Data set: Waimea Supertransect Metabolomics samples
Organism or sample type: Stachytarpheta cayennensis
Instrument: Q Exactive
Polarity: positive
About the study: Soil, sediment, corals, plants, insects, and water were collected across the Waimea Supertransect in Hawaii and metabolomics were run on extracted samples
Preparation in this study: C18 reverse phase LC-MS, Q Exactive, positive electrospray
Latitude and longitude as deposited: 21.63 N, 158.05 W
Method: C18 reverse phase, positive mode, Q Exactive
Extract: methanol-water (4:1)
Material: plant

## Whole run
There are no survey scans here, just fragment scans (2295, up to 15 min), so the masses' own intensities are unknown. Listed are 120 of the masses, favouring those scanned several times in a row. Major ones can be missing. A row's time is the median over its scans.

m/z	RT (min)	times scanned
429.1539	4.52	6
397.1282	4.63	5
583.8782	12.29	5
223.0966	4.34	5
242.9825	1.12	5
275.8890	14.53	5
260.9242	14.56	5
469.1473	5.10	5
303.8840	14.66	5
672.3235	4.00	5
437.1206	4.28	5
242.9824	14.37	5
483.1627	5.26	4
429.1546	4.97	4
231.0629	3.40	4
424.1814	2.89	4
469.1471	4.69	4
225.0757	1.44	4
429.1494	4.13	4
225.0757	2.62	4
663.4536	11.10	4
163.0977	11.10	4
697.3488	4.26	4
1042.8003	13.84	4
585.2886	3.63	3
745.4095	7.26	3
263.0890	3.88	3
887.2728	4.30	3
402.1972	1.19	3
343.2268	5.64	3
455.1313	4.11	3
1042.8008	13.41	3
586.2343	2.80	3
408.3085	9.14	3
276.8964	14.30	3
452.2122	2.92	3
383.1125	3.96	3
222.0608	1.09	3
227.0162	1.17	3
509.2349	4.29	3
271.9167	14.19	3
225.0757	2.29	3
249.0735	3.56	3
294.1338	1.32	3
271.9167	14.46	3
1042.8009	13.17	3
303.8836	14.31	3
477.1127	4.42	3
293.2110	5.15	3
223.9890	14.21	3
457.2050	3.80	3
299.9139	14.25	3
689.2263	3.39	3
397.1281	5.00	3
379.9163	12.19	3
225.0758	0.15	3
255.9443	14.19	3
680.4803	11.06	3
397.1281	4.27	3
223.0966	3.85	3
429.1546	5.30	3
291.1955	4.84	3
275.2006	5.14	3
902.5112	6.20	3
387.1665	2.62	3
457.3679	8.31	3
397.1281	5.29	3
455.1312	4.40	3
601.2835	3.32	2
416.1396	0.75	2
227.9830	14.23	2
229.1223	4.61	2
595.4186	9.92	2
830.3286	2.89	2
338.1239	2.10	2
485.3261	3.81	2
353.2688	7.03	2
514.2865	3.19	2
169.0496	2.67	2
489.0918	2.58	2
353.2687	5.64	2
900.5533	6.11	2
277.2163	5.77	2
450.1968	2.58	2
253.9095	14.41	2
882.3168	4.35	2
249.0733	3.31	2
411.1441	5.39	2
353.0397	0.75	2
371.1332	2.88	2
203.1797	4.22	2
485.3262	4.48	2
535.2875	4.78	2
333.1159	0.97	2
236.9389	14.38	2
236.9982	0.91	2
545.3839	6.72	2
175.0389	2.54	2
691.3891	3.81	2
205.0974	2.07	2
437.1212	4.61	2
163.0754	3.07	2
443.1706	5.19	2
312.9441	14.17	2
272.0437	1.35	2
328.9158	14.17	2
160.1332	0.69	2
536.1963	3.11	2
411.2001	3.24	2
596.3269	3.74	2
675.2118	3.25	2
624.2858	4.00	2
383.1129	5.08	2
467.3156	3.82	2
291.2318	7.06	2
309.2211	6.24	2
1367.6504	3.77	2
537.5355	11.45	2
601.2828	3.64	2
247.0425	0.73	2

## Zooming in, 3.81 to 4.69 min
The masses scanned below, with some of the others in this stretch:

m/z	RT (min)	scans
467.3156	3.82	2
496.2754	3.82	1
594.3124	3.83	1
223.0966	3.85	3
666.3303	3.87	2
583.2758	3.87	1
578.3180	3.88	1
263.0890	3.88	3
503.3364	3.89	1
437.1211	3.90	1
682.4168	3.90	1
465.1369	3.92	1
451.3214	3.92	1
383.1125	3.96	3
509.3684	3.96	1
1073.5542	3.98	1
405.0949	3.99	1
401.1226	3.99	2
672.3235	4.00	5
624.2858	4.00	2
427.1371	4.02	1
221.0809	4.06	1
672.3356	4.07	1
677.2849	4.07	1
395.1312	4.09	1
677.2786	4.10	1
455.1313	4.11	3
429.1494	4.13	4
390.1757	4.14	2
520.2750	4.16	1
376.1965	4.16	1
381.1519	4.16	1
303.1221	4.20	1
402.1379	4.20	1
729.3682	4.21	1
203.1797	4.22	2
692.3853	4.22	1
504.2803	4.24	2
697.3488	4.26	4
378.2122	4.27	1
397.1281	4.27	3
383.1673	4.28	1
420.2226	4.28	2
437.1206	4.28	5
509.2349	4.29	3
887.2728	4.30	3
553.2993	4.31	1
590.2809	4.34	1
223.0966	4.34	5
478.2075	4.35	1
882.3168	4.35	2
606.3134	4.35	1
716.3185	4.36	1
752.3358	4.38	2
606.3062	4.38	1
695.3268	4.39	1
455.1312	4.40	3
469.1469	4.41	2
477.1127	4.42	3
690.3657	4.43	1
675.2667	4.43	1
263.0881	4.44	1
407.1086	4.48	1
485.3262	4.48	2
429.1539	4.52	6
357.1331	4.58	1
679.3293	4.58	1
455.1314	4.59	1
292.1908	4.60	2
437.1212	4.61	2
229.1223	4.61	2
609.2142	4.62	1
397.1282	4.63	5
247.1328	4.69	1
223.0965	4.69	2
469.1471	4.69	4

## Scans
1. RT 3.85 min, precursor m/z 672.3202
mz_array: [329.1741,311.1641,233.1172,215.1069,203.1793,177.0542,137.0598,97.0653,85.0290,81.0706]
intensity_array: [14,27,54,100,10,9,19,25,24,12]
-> Low-mass fragments fit 97.0653 C6H9O+, 85.0290 C4H5O2+.

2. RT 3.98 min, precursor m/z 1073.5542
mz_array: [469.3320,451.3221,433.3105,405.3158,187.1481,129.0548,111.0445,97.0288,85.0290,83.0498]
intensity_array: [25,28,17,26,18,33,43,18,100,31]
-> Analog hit: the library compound | CC1OC(OC2C(O)COC(OC3C(C)OC(OC4C(OC(=O)C56CCC(C)(C)CC5C5=CCC7C8(C)CC(O)C(O)C(C)(CO)C8C(O)CC7(C)C5(C)CC6)OCC(O)C4O)C(O)C3O)C2O)C(O)C(O)C1O | [M+H-H2O]+ | delta +30.0106 | +CH2O. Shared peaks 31, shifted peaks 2. Ion formula C53H85O22+. The formula is firmer than the structure.
Peak assignments: 83.0498 C5H7O+; 85.0290 C4H5O2+; 97.0288 C5H5O2+; 111.0445 C6H7O2+; 129.0548 C6H9O3+; 187.1481 C14H19+; 405.3158 C29H41O+; 433.3105 C30H41O2+; 451.3221 C30H43O3+; 469.3320 C30H45O4+

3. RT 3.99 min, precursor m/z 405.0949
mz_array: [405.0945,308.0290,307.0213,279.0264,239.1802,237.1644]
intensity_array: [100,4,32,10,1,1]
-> Ion C21H18NaO7+, likely [M+Na]+ of C21H18O7; structure open. Confidence 0.74.
Peak assignments: 279.0264 C14H8NaO5+; 307.0213 C15H8NaO6+ loss of C6H10O; 308.0290 C15H9NaO6+•; 405.0945 C21H18NaO7+ precursor

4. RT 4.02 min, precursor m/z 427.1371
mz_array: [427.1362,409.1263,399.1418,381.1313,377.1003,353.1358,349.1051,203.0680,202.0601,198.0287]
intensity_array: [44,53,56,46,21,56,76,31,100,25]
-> Reads as calcium adduct ion (CaC15H28N2O8Na+). Confidence 0.54.

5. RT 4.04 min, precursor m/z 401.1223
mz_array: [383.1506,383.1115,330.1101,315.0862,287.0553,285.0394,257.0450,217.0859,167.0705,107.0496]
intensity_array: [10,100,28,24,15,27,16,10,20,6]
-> Best ion formula, uncertain: C21H21O8+. This ion alone may not settle the call. Confidence 0.53.
Peak assignments: 107.0496 C7H7O+; 167.0705 C9H11O3+; 217.0859 C13H13O3+; 257.0450 C14H9O5+; 285.0394 C15H9O6+; 287.0553 C15H11O6+; 315.0862 C17H15O6+ loss of C4H6O2; 330.1101 C18H18O6+•

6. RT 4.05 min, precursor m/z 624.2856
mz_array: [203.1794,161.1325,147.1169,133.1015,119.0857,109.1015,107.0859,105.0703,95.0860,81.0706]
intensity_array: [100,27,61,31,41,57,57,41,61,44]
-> Ion C27H46NO15+, likely [M+NH4]+ of C27H42O15; structure open. Confidence 0.78.
Peak assignments: 81.0706 C6H9+; 95.0860 C7H11+; 105.0703 C8H9+; 107.0859 C8H11+; 109.1015 C8H13+; 119.0857 C9H11+; 133.1015 C10H13+; 147.1169 C11H15+; 161.1325 C12H17+; 203.1794 C15H23+

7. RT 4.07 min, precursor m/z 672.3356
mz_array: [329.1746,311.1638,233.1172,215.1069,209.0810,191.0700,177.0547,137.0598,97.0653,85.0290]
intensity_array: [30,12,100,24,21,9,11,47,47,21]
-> Low-mass fragments fit 97.0653 C6H9O+, 85.0290 C4H5O2+. Tentative formulas, best first: C29H55NO14P+, score 0.41; C34H51NNaO11+, score 0.09.

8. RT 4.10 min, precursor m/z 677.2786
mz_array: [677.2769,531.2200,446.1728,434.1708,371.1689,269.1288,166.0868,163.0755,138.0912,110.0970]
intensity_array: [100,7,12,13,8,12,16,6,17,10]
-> Mass differences fit C6H10O4 to 531.2200. Low-mass fragments fit 166.0868 C9H12NO2+, 138.0912 C8H12NO+, 110.0970 C7H12N+.

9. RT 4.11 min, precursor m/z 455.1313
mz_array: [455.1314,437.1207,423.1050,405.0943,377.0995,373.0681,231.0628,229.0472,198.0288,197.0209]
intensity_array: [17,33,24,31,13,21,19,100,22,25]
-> Best ion formula, uncertain: C22H24NaO9+. Confidence 0.66.
Peak assignments: 197.0209 C10H6NaO3+; 198.0288 C10H7NaO3+•; 229.0472 C11H10NaO4+; 231.0628 C11H12NaO4+; 377.0995 C20H18NaO6+ loss of C2H6O3; 423.1050 C21H20NaO8+ loss of CH4O; 437.1207 C22H22NaO8+ loss of H2O; 455.1314 C22H24NaO9+ precursor

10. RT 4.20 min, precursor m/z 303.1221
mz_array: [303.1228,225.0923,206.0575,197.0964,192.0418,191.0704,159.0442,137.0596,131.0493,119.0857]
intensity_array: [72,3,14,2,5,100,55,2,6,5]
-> Tentative formulas, best first: C17H19O5+, score 0.77. Under C17H19O5+: assigned ions: 191.0704 C11H11O3+, 159.0442 C10H7O2+, 131.0493 C9H7O+, 119.0857 C9H11+.

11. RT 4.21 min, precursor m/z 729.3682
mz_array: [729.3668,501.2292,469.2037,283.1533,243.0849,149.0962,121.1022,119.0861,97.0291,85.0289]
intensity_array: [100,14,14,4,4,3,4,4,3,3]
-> Best ion formula, uncertain: C34H58NaO15+. A better scan would help confirm this. Confidence 0.76.
Peak assignments: 85.0289 C4H5O2+; 97.0291 C5H5O2+; 119.0861 C9H11+; 121.1022 C9H13+; 149.0962 C10H13O+; 243.0849 C9H16NaO6+; 469.2037 C21H34NaO10+; 729.3668 C34H58NaO15+ precursor

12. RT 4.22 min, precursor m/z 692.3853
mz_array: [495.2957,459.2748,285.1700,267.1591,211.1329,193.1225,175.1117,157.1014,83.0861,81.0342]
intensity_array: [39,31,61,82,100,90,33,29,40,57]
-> Probably MGDG 24:4;O4, C33H54O14, as [M+NH4]+. Confidence 0.73.
Peak assignments: 81.0342 C5H5O+; 83.0861 C6H11+; 157.1014 C12H13+; 175.1117 C12H15O+; 193.1225 C12H17O2+; 211.1329 C12H19O3+; 267.1591 C15H23O4+; 285.1700 C15H25O5+; 495.2957 C27H43O8+

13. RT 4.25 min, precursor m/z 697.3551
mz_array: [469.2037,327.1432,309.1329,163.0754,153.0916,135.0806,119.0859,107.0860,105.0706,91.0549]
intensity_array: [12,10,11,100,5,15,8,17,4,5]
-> Low-mass fragments fit 153.0916 C9H13O2+, 135.0806 C9H11O+, 119.0859 C9H11+, 107.0860 C8H11+, 91.0549 C7H7+. Tentative formulas, best first: C37H54NaO11+, score 0.23; C34H53N2O13+, score 0.08.

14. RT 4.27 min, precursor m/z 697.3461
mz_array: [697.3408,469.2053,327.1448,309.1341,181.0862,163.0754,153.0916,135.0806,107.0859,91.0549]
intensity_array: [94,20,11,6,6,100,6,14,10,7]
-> Low-mass fragments fit 153.0916 C9H13O2+, 135.0806 C9H11O+, 107.0859 C8H11+, 91.0549 C7H7+.

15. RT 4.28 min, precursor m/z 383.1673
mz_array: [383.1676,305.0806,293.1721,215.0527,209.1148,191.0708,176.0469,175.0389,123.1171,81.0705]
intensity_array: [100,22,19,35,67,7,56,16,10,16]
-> Ion C17H28NaO8+, likely [M+Na]+ of C17H28O8; structure open. A better scan would help confirm this. Confidence 0.91.
Peak assignments: 81.0705 C6H9+; 123.1171 C9H15+; 175.0389 C10H7O3+; 176.0469 C10H8O3+•; 191.0708 C11H11O3+; 209.1148 C10H18NaO3+; 215.0527 C7H12NaO6+; 293.1721 C15H26NaO4+ loss of C2H2O4; 383.1676 C17H28NaO8+ precursor

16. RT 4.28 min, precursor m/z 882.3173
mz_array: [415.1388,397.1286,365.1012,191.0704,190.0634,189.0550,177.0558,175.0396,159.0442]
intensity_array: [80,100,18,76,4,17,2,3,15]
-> Best ion formula, uncertain: C44H52NO18+. This ion alone may not settle the call. Confidence 0.71.
Peak assignments: 159.0442 C10H7O2+; 189.0550 C11H9O3+; 191.0704 C11H11O3+; 397.1286 C22H21O7+; 415.1388 C22H23O8+

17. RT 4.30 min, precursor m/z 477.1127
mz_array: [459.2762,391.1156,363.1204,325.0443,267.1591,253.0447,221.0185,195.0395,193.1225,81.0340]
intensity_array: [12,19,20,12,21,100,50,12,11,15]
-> Low-mass fragments fit 81.0340 C5H5O+.

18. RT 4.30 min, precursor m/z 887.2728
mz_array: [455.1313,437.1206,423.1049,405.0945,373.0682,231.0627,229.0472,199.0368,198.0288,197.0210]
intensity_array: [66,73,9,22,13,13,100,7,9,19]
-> Best ion formula, uncertain: C44H48NaO18+. Confidence 0.70.
Peak assignments: 197.0210 C10H6NaO3+; 199.0368 C10H8NaO3+; 229.0472 C11H10NaO4+; 231.0627 C11H12NaO4+; 373.0682 C20H14NaO6+; 405.0945 C21H18NaO7+; 423.1049 C21H20NaO8+; 437.1206 C22H22NaO8+; 455.1313 C22H24NaO9+

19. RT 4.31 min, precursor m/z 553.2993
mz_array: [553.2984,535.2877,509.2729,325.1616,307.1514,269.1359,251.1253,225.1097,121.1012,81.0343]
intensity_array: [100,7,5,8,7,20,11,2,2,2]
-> Best ion formula, uncertain: C27H46NaO10+.
Peak assignments: 81.0343 C5H5O+; 121.1012 C9H13+; 225.1097 C10H18NaO4+; 251.1253 C12H20NaO4+; 269.1359 C12H22NaO5+; 307.1514 C15H24NaO5+; 325.1616 C15H26NaO6+; 509.2729 C25H42NaO9+ loss of C2H4O; 535.2877 C27H44NaO9+ loss of H2O; 553.2984 C27H46NaO10+ precursor

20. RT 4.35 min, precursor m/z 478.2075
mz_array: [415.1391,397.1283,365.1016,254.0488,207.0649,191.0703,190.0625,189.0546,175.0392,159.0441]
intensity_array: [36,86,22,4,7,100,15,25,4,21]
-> Ion C24H32NO9+, likely [M+NH4]+ of C24H28O9; structure open. Confidence 0.82.
Peak assignments: 159.0441 C10H7O2+; 189.0546 C11H9O3+; 190.0625 C11H10O3+•; 191.0703 C11H11O3+; 207.0649 C11H11O4+; 365.1016 C21H17O6+; 397.1283 C22H21O7+; 415.1391 C22H23O8+

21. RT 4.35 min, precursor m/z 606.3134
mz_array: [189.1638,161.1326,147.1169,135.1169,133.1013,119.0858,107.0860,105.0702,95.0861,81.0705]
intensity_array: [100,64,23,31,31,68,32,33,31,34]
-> Best ion formula, uncertain: C28H48NO13+. Confidence 0.50.
Peak assignments: 81.0705 C6H9+; 95.0861 C7H11+; 105.0702 C8H9+; 107.0860 C8H11+; 119.0858 C9H11+; 133.1013 C10H13+; 135.1169 C10H15+; 147.1169 C11H15+; 161.1326 C12H17+; 189.1638 C14H21+

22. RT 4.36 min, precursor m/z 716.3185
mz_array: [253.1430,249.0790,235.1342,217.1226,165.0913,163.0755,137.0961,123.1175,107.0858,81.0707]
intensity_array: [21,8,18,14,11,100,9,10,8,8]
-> Low-mass fragments fit 137.0961 C9H13O+, 123.1175 C9H15+, 107.0858 C8H11+.

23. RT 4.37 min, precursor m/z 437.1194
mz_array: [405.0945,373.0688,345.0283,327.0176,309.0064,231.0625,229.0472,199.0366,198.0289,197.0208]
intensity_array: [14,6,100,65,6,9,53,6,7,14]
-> Best ion formula, uncertain: C22H22NaO8+. A better scan would help confirm this. Much of the strong signal is not assigned to this ion.

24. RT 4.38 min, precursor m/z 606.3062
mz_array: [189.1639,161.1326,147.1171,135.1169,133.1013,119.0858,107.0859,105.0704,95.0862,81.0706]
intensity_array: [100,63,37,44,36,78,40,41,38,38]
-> Tentative formulas, best first: C35H44NO8+, score 0.61. Under C35H44NO8+: fragment formulas: 189.1639 C14H21+, 161.1326 C12H17+, 147.1171 C11H15+, 135.1169 C10H15+, 133.1013 C10H13+, 119.0858 C9H11+, 107.0859 C8H11+, 105.0704 C8H9+, 95.0862 C7H11+, 81.0706 C6H9+.

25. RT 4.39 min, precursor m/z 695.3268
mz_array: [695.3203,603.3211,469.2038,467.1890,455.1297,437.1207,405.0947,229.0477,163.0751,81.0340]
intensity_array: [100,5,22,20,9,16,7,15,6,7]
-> Low-mass fragments fit 81.0340 C5H5O+.

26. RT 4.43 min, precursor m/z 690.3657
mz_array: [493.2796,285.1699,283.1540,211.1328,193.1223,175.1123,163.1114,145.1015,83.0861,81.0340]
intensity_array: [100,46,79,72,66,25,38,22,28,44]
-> Low-mass fragments fit 145.1015 C11H13+, 83.0861 C6H11+, 81.0340 C5H5O+.

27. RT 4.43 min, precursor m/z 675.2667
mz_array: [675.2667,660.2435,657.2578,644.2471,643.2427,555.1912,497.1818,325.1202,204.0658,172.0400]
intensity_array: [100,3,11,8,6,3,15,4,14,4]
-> Best ion formula, uncertain: C35H39N4O10+. Confidence 0.72. Likely class: Tetrapyrroles and derivatives. A better scan would help confirm this.
Peak assignments: 172.0400 C10H6NO2+; 204.0658 C11H10NO3+; 555.1912 C32H29NO8+•; 643.2427 C34H35N4O9+ loss of CH4O; 644.2471 C34H36N4O9+•; 657.2578 C35H37N4O9+ loss of H2O; 660.2435 C34H36N4O10+•; 675.2667 C35H39N4O10+ precursor

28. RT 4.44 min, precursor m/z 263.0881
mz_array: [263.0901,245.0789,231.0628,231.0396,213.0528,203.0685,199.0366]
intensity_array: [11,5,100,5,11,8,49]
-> Mass differences fit CH4O to 231.0628. Tentative formulas, best first: C10H19N2O2S2+, score 0.20.

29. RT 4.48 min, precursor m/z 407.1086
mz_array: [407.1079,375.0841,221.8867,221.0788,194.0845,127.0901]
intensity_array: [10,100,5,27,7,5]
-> Best ion formula, uncertain: C21H20NaO7+. This ion alone may not settle the call. Confidence 0.78.
Peak assignments: 221.0788 C10H14NaO4+; 375.0841 C20H16NaO6+ loss of CH4O; 407.1079 C21H20NaO7+ precursor

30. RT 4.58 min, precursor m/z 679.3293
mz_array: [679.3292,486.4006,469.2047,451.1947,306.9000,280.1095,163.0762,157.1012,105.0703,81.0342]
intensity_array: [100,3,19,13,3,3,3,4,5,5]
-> Ion C33H52NaO13+, likely [M+Na]+ of C33H52O13; structure open. This ion alone may not settle the call. Confidence 0.80.
Peak assignments: 81.0342 C5H5O+; 105.0703 C8H9+; 157.1012 C12H13+; 163.0762 C10H11O2+; 280.1095 C18H16O3+•; 451.1947 C21H32NaO9+; 469.2047 C21H34NaO10+; 679.3292 C33H52NaO13+ precursor

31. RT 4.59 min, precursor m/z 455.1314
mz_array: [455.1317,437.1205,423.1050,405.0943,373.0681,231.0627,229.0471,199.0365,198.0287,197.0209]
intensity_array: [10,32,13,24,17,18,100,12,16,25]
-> Best ion formula, uncertain: C22H24NaO9+. Confidence 0.66.
Peak assignments: 197.0209 C10H6NaO3+; 198.0287 C10H7NaO3+•; 199.0365 C10H8NaO3+; 229.0471 C11H10NaO4+; 231.0627 C11H12NaO4+; 423.1050 C21H20NaO8+ loss of CH4O; 437.1205 C22H22NaO8+ loss of H2O; 455.1317 C22H24NaO9+ precursor

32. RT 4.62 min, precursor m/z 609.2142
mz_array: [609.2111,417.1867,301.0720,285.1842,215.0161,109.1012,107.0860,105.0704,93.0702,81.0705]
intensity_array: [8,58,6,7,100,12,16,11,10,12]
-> Ion C27H38NaO14+, likely [M+Na]+ of C27H38O14; structure open. This ion alone may not settle the call. Confidence 0.71.
Peak assignments: 81.0705 C6H9+; 93.0702 C7H9+; 105.0704 C8H9+; 107.0860 C8H11+; 109.1012 C8H13+; 215.0161 C6H8NaO7+; 301.0720 C16H13O6+; 609.2111 C27H38NaO14+ precursor

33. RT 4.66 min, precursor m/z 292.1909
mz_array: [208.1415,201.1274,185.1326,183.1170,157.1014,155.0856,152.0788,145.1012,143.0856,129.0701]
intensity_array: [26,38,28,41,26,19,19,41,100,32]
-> Best ion formula, uncertain: C17H26NO3+. Confidence 0.88.
Peak assignments: 129.0701 C10H9+; 143.0856 C11H11+; 145.1012 C11H13+; 155.0856 C12H11+; 157.1014 C12H13+; 183.1170 C14H15+; 185.1326 C14H17+; 201.1274 C14H17O+ loss of C3H9NO2

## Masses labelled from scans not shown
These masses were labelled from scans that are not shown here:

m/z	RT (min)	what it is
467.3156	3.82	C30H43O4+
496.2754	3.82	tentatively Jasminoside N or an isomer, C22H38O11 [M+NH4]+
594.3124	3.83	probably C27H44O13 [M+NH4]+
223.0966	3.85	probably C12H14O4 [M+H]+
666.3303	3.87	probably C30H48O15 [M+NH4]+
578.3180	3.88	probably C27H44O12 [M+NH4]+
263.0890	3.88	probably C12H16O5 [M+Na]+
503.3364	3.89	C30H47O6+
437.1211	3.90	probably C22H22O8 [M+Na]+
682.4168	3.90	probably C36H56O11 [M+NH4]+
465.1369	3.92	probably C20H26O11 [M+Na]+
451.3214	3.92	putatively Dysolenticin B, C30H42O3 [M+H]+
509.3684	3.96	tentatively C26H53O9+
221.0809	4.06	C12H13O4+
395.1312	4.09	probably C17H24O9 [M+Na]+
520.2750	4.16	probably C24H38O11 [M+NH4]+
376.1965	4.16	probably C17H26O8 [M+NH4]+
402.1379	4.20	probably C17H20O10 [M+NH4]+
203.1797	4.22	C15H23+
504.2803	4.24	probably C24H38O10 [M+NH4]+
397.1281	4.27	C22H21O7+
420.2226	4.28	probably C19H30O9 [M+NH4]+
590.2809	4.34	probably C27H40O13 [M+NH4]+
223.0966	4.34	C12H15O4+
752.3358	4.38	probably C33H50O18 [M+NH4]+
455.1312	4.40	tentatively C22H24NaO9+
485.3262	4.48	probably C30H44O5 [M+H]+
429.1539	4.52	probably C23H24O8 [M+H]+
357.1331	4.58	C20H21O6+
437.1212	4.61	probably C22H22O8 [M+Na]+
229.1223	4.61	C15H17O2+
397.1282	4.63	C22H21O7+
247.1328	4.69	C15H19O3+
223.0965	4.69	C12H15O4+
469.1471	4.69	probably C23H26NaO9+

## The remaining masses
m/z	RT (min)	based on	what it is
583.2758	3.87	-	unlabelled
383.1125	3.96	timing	probably [M+H]+ of the molecule that gives 405.0949 (C21H18O7)
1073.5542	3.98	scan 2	C53H85O22+
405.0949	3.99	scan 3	probably C21H18O7 [M+Na]+
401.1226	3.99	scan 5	tentatively C21H21O8+
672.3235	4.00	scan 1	unlabelled
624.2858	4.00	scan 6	probably C27H42O15 [M+NH4]+
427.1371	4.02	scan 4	probably a calcium adduct ion
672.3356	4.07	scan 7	unlabelled
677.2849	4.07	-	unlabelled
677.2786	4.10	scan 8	unlabelled
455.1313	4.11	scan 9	tentatively C22H24NaO9+
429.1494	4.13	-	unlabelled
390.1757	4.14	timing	probably [M+NH4]+ of the molecule that gives 395.1312 (C17H24O9)
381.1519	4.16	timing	probably [M+Na]+ of the molecule that gives 376.1965 (C17H26O8)
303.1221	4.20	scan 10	unlabelled
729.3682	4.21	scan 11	tentatively C34H58NaO15+
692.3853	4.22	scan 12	likely MGDG 24:4;O4, C33H54O14 [M+NH4]+
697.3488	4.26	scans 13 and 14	unlabelled
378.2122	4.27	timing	probably [M+NH4]+ of the molecule that gives 383.1673 (C17H28O8)
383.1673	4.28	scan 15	probably C17H28O8 [M+Na]+
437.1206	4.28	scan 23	tentatively C22H22NaO8+ (the spectrum may be mixed)
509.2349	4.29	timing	probably [M+Na]+ of the molecule that gives 504.2803 (C24H38O10)
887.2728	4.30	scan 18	tentatively C44H48NaO18+
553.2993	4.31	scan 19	tentatively C27H46NaO10+
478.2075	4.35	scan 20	probably C24H28O9 [M+NH4]+
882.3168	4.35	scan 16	tentatively C44H52NO18+
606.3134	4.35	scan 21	tentatively C28H48NO13+
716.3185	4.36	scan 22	unlabelled
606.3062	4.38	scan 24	unlabelled
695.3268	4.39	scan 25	unlabelled
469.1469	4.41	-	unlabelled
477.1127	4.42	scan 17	unlabelled
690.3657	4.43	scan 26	unlabelled
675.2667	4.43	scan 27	tentatively C35H39N4O10+
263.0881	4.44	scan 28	unlabelled
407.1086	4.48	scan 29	tentatively C21H20NaO7+
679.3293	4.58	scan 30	probably C33H52O13 [M+Na]+
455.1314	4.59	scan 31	tentatively C22H24NaO9+
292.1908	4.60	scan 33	tentatively C17H26NO3+
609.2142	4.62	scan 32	probably C27H38O14 [M+Na]+

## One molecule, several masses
- At 3.99 min, 2 masses probably come from one molecule, C21H18O7: 405.0949 [M+Na]+ and 383.1125 [M+H]+.
- At 4.09 min, 2 masses probably come from one molecule, C17H24O9: 395.1312 [M+Na]+ and 390.1757 [M+NH4]+.
- At 4.16 min, 2 masses probably come from one molecule, C17H26O8: 376.1965 [M+NH4]+ and 381.1519 [M+Na]+.
- At 4.24 min, 2 masses probably come from one molecule, C24H38O10: 504.2803 [M+NH4]+ and 509.2349 [M+Na]+.
- At 4.28 min, 2 masses probably come from one molecule, C17H28O8: 383.1673 [M+Na]+ and 378.2122 [M+NH4]+.